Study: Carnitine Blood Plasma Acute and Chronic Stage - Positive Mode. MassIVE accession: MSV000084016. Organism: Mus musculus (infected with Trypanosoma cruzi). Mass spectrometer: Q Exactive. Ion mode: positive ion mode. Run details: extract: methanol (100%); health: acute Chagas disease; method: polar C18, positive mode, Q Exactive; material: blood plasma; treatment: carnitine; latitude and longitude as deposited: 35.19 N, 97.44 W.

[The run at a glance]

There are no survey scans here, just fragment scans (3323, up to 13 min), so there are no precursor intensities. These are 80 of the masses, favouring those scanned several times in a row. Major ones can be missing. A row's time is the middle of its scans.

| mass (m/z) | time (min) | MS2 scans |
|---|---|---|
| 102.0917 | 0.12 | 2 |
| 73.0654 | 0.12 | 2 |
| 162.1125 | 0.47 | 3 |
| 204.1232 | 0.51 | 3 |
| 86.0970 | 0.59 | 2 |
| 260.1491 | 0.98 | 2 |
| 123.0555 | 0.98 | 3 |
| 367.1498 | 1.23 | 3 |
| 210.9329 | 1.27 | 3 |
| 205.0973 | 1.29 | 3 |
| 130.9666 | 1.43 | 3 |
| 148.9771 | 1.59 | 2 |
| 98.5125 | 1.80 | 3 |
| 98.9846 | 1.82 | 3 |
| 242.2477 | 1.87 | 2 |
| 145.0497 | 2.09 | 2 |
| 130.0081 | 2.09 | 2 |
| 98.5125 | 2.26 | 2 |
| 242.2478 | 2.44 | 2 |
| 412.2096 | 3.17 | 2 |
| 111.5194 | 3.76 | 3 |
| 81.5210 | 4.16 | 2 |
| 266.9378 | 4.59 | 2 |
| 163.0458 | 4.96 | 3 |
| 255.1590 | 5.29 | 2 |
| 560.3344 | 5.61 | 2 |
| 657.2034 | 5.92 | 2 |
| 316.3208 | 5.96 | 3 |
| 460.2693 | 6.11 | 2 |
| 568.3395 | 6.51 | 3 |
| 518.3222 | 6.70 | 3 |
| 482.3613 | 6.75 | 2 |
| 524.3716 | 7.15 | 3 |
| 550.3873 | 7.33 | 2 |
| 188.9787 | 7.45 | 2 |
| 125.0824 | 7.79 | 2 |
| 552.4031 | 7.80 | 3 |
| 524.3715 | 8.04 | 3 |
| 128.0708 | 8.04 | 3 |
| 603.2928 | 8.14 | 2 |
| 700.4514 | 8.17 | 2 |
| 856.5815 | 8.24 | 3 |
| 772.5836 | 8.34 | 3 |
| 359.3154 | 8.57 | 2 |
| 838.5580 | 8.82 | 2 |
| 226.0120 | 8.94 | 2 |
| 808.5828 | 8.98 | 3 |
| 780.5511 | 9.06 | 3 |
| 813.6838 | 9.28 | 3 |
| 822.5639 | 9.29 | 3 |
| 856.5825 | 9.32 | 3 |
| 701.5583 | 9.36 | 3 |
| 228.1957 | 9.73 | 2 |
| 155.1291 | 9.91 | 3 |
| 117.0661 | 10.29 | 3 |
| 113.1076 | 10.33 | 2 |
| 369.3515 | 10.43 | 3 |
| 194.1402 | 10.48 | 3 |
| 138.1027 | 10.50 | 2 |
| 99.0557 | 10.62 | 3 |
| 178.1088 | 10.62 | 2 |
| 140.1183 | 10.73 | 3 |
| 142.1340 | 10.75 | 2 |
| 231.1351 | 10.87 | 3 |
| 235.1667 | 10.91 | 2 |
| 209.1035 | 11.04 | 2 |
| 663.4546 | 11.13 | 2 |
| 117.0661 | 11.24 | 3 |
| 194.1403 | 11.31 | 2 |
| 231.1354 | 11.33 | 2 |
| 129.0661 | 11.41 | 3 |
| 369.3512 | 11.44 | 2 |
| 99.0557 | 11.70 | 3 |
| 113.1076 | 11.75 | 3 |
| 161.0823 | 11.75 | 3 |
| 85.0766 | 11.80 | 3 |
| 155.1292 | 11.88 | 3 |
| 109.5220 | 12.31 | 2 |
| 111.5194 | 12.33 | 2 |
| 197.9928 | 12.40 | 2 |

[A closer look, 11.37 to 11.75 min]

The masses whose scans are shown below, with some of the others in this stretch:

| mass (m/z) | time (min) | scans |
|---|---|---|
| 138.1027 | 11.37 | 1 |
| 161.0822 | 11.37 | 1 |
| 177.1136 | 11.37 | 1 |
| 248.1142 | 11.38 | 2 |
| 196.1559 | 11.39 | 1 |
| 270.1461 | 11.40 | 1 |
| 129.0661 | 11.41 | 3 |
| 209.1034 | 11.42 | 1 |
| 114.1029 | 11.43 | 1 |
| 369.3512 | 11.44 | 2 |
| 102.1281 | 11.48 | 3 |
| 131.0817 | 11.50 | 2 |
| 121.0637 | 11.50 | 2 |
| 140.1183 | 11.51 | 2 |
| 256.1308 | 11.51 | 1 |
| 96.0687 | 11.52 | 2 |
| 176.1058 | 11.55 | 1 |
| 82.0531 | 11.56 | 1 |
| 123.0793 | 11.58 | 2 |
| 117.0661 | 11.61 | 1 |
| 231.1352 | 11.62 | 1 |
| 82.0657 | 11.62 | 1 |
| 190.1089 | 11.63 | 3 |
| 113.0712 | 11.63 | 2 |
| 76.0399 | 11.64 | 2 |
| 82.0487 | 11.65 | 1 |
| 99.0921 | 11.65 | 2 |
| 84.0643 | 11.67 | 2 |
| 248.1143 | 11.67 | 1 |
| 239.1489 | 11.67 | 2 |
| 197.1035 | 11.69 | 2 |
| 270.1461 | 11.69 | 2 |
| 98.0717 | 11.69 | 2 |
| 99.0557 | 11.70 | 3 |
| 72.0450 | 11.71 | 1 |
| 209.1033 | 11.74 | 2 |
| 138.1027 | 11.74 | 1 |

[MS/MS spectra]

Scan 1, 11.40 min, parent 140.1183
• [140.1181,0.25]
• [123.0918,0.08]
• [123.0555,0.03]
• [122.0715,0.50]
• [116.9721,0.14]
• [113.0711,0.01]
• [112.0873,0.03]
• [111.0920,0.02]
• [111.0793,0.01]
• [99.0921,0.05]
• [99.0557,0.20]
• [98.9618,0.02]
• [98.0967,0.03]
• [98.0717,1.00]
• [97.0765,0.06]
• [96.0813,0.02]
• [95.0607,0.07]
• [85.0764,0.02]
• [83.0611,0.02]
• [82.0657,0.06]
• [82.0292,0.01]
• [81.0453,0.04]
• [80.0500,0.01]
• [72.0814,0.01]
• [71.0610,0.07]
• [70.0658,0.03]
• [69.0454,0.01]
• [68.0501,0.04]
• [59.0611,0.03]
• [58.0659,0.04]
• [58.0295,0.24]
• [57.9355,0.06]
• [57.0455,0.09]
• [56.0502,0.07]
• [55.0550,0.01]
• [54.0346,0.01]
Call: The ion is C7H14N3+.

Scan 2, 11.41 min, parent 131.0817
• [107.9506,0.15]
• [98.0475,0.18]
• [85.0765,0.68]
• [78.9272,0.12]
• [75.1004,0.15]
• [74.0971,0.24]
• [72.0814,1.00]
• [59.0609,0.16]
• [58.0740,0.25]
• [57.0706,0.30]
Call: Likely formula C5H10N2O2 ([M+H]+, ion C5H11N2O2+).
Peak formulas, by exact mass:
  57.0706 = C4H9+ (loss of CH2N2O2)
  59.0609 = C2H7N2+ (loss of C3H4O2)
  72.0814 = C4H10N+ (loss of CHNO2)
  85.0765 = C4H9N2+ (loss of CH2O2)

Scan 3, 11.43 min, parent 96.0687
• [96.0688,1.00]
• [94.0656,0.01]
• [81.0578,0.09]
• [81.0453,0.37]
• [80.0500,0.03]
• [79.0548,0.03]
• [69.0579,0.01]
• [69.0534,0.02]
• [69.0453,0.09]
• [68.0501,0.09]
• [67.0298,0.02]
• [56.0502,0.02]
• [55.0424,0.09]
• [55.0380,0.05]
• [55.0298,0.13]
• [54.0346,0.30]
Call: Fragments with one fitting formula: 81.0453 C4H5N2+, 80.0500 C5H6N+, 69.0453 C3H5N2+, 68.0501 C4H6N+, 56.0502 C3H6N+, 55.0298 C2H3N2+, 54.0346 C3H4N+.

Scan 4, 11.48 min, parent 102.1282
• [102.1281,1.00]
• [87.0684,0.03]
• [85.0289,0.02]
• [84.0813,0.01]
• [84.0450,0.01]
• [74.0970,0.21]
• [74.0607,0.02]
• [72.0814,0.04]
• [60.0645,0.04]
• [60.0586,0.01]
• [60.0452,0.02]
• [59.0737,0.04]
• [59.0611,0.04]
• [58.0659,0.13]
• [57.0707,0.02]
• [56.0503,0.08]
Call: [M+H]+ of C6H15N; best candidate, uncertain: Triethylamine, CCN(CC)CC. Likely class: Organonitrogen compounds.
Peak formulas, by exact mass:
  57.0707 = C4H9+ (loss of C2H7N)
  58.0659 = C3H8N+ (loss of C3H8)
  72.0814 = C4H10N+ (loss of C2H6)
  74.0970 = C4H12N+ (loss of C2H4)
  102.1281 = C6H16N+ (precursor)
Structure candidates for C6H15N [M+H]+, most likely first:
  Triethylamine, CCN(CC)CC 0.59
  N,N-dimethylbutylamine, CCCCN(C)C 0.04
  hexylamine, CCCCCCN 0.03
  something else 0.34

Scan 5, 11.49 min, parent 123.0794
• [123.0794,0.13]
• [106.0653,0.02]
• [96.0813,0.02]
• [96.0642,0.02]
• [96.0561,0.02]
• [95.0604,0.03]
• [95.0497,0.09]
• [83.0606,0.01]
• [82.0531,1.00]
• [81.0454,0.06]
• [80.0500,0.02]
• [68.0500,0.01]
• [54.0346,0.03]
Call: Fragments with one fitting formula: 95.0497 C6H7O+, 81.0454 C4H5N2+.

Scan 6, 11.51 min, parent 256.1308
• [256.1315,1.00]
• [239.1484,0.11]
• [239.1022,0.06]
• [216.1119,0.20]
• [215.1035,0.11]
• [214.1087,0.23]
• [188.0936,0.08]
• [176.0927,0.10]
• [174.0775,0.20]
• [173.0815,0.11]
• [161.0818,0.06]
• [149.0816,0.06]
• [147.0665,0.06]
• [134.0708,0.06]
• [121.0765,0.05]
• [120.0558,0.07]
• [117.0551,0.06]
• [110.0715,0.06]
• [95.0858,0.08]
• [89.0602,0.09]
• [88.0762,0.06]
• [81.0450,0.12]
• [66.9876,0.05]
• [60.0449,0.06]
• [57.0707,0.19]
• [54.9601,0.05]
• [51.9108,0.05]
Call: Ion formula probably C12H14N7+. This scan alone may not settle the call.
Peak formulas, by exact mass:
  57.0707 = C4H9+
  81.0450 = C4H5N2+
  95.0858 = C7H11+
  110.0715 = C5H8N3+
  120.0558 = C6H6N3+
  121.0765 = C7H9N2+
  134.0708 = C7H8N3+
  147.0665 = C7H7N4+
  149.0816 = C7H9N4+
  161.0818 = C8H9N4+ (loss of C4H5N3)
  174.0775 = C8H8N5+ (loss of C4H6N2)
  176.0927 = C8H10N5+ (loss of C4H4N2)
  188.0936 = C9H10N5+ (loss of C3H4N2)
  214.1087 = C11H12N5+ (loss of CH2N2)
  216.1119 = C10H12N6+•
  256.1315 = C12H14N7+ (precursor)

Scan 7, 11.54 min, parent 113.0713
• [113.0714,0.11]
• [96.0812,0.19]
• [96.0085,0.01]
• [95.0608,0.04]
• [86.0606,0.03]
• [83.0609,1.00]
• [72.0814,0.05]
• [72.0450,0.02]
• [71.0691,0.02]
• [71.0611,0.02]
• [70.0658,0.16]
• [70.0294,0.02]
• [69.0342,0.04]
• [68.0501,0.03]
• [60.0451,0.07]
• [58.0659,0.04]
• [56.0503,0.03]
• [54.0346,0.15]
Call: Likely formula C5H8N2O ([M+H]+, ion C5H9N2O+).
Peak formulas, by exact mass:
  54.0346 = C3H4N+ (loss of C2H5NO)
  58.0659 = C3H8N+ (loss of C2HNO)
  60.0451 = C2H6NO+ (loss of C3H3N)
  70.0658 = C4H8N+ (loss of HNCO)
  83.0609 = C4H7N2+ (loss of CH2O)
  95.0608 = C5H7N2+ (loss of H2O)
  113.0714 = C5H9N2O+ (precursor)
Structure candidates for C5H8N2O [M+H]+, most likely first:
  2H-pyrimidin-1-ylmethanol, OCN1C=CC=NC1 0.13
  something else 0.87

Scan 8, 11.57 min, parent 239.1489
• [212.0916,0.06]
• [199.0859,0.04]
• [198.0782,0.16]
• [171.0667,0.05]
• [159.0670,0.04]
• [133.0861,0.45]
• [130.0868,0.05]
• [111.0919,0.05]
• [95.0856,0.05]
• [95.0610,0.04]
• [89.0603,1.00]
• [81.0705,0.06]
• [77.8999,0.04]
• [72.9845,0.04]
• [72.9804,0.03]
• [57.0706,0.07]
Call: [M+H]+ of C10H22O6; best candidate, uncertain: pentaethylene glycol, OCCOCCOCCOCCOCCO. This scan alone may not settle the call.
Peak formulas, by exact mass:
  57.0706 = C4H9+
  81.0705 = C6H9+
  89.0603 = C4H9O2+
  95.0856 = C7H11+
  133.0861 = C6H13O3+
Structure candidates for C10H22O6 [M+H]+, most likely first:
  pentaethylene glycol, OCCOCCOCCOCCOCCO 0.63
  something else 0.37

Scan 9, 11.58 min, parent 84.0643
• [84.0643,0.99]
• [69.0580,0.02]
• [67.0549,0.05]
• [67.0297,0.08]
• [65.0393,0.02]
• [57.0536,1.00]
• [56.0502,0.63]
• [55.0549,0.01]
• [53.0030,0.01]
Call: Mass differences fit HCN to 57.0536.

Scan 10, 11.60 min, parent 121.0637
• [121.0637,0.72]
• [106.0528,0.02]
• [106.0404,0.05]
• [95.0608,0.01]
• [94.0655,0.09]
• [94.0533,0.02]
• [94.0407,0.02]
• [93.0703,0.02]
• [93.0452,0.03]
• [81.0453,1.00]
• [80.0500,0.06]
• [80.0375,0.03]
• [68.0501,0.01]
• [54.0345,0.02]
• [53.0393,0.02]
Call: Fragments with one fitting formula: 81.0453 C4H5N2+, 80.0500 C5H6N+.

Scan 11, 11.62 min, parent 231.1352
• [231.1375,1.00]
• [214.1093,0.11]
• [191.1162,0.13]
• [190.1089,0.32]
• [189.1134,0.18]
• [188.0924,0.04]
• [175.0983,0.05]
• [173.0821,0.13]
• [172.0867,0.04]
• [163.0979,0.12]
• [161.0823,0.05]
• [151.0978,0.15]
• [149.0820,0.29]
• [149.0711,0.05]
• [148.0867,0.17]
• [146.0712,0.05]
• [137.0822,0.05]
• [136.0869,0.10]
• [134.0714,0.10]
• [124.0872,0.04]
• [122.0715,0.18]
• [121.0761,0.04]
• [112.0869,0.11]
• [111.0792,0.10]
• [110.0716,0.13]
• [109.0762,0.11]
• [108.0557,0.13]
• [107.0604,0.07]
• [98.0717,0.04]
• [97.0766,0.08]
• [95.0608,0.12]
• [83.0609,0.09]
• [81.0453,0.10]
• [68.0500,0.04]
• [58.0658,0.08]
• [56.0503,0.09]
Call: Mass differences fit NH3 to 214.1093. Candidate ion formulas, none certain: C11H15N6+, score 0.76. Assuming C11H15N6+: fragment formulas: 214.1093 C11H12N5+, 190.1089 C9H12N5+, 189.1134 C10H13N4+, 175.0983 C9H11N4+, 173.0821 C9H9N4+, 172.0867 C10H10N3+, 163.0979 C8H11N4+, 161.0823 C8H9N4+, 151.0978 C7H11N4+, 149.0820 C7H9N4+, 148.0867 C8H10N3+, 146.0712 C8H8N3+, 137.0822 C6H9N4+, 136.0869 C7H10N3+, 134.0714 C7H8N3+, 124.0872 C6H10N3+, 122.0715 C6H8N3+, 121.0761 C7H9N2+, 112.0869 C5H10N3+, 110.0716 C5H8N3+, 109.0762 C6H9N2+, 108.0557 C5H6N3+, 107.0604 C6H7N2+, 98.0717 C4H8N3+, 97.0766 C5H9N2+, 95.0608 C5H7N2+, 83.0609 C4H7N2+, 81.0453 C4H5N2+, 68.0500 C4H6N+, 58.0658 C3H8N+, 56.0503 C3H6N+.

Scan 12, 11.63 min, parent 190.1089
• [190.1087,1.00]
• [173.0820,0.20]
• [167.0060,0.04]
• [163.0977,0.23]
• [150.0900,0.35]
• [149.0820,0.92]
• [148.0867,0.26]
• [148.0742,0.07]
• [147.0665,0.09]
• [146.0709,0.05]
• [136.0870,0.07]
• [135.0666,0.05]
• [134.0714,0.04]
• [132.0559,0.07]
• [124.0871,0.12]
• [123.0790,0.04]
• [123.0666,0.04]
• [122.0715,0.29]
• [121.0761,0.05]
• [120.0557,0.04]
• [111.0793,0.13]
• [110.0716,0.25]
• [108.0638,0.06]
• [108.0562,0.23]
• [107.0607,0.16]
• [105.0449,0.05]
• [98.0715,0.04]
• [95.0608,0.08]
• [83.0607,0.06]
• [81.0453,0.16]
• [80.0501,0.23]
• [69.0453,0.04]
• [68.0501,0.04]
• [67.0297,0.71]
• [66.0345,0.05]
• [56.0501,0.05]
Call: The ion is C9H12N5+. This scan alone may not settle the call.
Peak formulas, by exact mass:
  56.0501 = C3H6N+
  66.0345 = C4H4N+
  67.0297 = C3H3N2+
  68.0501 = C4H6N+
  69.0453 = C3H5N2+
  80.0501 = C5H6N+
  81.0453 = C4H5N2+
  83.0607 = C4H7N2+
  95.0608 = C5H7N2+ (loss of C4H5N3)
  98.0715 = C4H8N3+ (loss of C5H4N2)
  105.0449 = C6H5N2+ (loss of C3H7N3)
  107.0607 = C6H7N2+ (loss of C3H5N3)
  108.0562 = C5H6N3+ (loss of C4H6N2)
  110.0716 = C5H8N3+ (loss of C4H4N2)
  120.0557 = C6H6N3+ (loss of C3H6N2)
  121.0761 = C7H9N2+ (loss of C2H3N3)
  122.0715 = C6H8N3+ (loss of C3H4N2)
  123.0666 = C5H7N4+ (loss of C4H5N)
  124.0871 = C6H10N3+ (loss of C3H2N2)
  132.0559 = C7H6N3+ (loss of C2H6N2)
  134.0714 = C7H8N3+ (loss of C2H4N2)
  135.0666 = C6H7N4+ (loss of C3H5N)
  136.0870 = C7H10N3+ (loss of C2H2N2)
  146.0709 = C8H8N3+ (loss of CH4N2)
  147.0665 = C7H7N4+ (loss of C2H5N)
  148.0867 = C8H10N3+ (loss of CH2N2)
  149.0820 = C7H9N4+ (loss of C2H3N)
  150.0900 = C7H10N4+•
  163.0977 = C8H11N4+ (loss of HCN)
  173.0820 = C9H9N4+ (loss of NH3)
  190.1087 = C9H12N5+ (precursor)

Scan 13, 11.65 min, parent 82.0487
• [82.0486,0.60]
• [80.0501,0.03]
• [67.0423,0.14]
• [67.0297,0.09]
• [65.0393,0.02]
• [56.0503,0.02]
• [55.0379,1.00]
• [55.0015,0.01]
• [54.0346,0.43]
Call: Mass differences fit HCN to 55.0379.

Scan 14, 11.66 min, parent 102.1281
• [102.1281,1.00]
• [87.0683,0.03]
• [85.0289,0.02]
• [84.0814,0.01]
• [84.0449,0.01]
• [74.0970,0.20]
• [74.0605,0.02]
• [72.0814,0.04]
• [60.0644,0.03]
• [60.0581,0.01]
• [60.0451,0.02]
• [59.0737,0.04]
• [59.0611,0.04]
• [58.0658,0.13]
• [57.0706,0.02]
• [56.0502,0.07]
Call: [M+H]+ of C6H15N; best candidate, uncertain: Triethylamine, CCN(CC)CC. Likely class: Organonitrogen compounds.
Peak formulas, by exact mass:
  57.0706 = C4H9+ (loss of C2H7N)
  58.0658 = C3H8N+ (loss of C3H8)
  72.0814 = C4H10N+ (loss of C2H6)
  74.0970 = C4H12N+ (loss of C2H4)
  102.1281 = C6H16N+ (precursor)
Structure candidates for C6H15N [M+H]+, most likely first:
  Triethylamine, CCN(CC)CC 0.58
  N,N-dimethylbutylamine, CCCCN(C)C 0.04
  hexylamine, CCCCCCN 0.03
  something else 0.35

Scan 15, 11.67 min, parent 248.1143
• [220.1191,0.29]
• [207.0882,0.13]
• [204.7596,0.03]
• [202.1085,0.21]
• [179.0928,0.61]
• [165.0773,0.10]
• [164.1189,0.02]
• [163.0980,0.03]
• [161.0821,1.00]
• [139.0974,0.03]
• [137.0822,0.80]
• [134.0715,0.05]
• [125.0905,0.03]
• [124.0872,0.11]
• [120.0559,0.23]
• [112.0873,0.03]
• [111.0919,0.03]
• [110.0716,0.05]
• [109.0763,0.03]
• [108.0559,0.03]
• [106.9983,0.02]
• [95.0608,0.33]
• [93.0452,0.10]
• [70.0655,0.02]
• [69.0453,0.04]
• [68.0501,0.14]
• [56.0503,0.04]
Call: Ion formula probably C11H14N5O2+.
Peak formulas, by exact mass:
  68.0501 = C4H6N+
  93.0452 = C5H5N2+
  95.0608 = C5H7N2+
  110.0716 = C5H8N3+
  120.0559 = C6H6N3+
  124.0872 = C6H10N3+
  134.0715 = C7H8N3+
  137.0822 = C6H9N4+
  161.0821 = C8H9N4+ (loss of C3H5NO2)
  165.0773 = C7H9N4O+ (loss of C4H5NO)
  179.0928 = C8H11N4O+ (loss of C3H3NO)
  202.1085 = C10H12N5+ (loss of CH2O2)
  207.0882 = C9H11N4O2+ (loss of C2H3N)
  220.1191 = C10H14N5O+ (loss of CO)

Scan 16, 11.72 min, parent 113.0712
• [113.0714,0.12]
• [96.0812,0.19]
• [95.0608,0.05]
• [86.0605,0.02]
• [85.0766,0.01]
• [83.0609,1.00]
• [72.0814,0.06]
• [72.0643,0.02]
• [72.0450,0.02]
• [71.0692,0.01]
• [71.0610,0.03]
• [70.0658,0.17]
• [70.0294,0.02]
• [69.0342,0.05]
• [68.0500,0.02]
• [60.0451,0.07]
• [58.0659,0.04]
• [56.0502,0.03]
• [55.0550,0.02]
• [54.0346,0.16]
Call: Likely formula C5H8N2O ([M+H]+, ion C5H9N2O+).
Peak formulas, by exact mass:
  54.0346 = C3H4N+ (loss of C2H5NO)
  58.0659 = C3H8N+ (loss of C2HNO)
  60.0451 = C2H6NO+ (loss of C3H3N)
  69.0342 = C4H5O+ (loss of CH4N2)
  70.0658 = C4H8N+ (loss of HNCO)
  83.0609 = C4H7N2+ (loss of CH2O)
  95.0608 = C5H7N2+ (loss of H2O)
  113.0714 = C5H9N2O+ (precursor)

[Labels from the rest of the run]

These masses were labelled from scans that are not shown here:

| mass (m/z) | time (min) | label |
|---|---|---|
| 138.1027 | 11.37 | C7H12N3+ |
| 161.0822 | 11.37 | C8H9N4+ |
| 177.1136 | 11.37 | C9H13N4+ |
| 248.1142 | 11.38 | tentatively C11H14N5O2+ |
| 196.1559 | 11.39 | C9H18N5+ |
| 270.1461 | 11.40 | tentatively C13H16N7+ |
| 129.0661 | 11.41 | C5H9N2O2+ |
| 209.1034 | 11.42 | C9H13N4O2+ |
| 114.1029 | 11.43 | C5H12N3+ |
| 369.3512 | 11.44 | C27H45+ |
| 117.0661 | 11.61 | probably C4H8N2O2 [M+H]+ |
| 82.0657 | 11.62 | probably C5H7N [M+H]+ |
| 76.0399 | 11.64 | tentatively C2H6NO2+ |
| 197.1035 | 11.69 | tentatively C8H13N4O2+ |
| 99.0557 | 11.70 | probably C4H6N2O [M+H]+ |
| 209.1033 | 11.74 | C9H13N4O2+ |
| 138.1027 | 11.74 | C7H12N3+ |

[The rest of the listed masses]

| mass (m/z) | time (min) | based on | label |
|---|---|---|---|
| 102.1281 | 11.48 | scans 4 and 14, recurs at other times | tentatively Triethylamine, C6H15N [M+H]+, usually a lab contaminant (perhaps background, or a peak's tail) |
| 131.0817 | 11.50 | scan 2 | probably C5H10N2O2 [M+H]+ |
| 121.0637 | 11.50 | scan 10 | unlabelled |
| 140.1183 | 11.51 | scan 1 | probably C7H14N3+ |
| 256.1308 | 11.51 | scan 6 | tentatively C12H14N7+ |
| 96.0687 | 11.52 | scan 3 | unlabelled |
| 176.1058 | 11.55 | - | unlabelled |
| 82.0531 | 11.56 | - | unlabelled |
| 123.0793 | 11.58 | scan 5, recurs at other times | unlabelled (perhaps background, or a peak's tail) |
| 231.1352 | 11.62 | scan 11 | unlabelled |
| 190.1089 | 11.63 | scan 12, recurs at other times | probably C9H12N5+ (perhaps background, or a peak's tail) |
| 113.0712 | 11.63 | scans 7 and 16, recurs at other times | probably C5H8N2O [M+H]+ (perhaps background, or a peak's tail) |
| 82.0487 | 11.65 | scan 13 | unlabelled |
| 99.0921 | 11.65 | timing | probably [M+NH4]+ of the molecule that gives 82.0657 (C5H7N) |
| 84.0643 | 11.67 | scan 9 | unlabelled |
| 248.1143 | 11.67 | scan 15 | tentatively C11H14N5O2+ |
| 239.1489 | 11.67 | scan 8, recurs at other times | tentatively pentaethylene glycol, C10H22O6 [M+H]+, usually a lab contaminant (perhaps background, or a peak's tail) |
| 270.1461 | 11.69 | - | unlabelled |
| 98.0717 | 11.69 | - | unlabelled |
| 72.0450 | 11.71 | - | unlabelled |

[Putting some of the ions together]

- At 11.62 min, 2 masses probably come from one molecule, C5H7N: 82.0657 [M+H]+ and 99.0921 [M+NH4]+.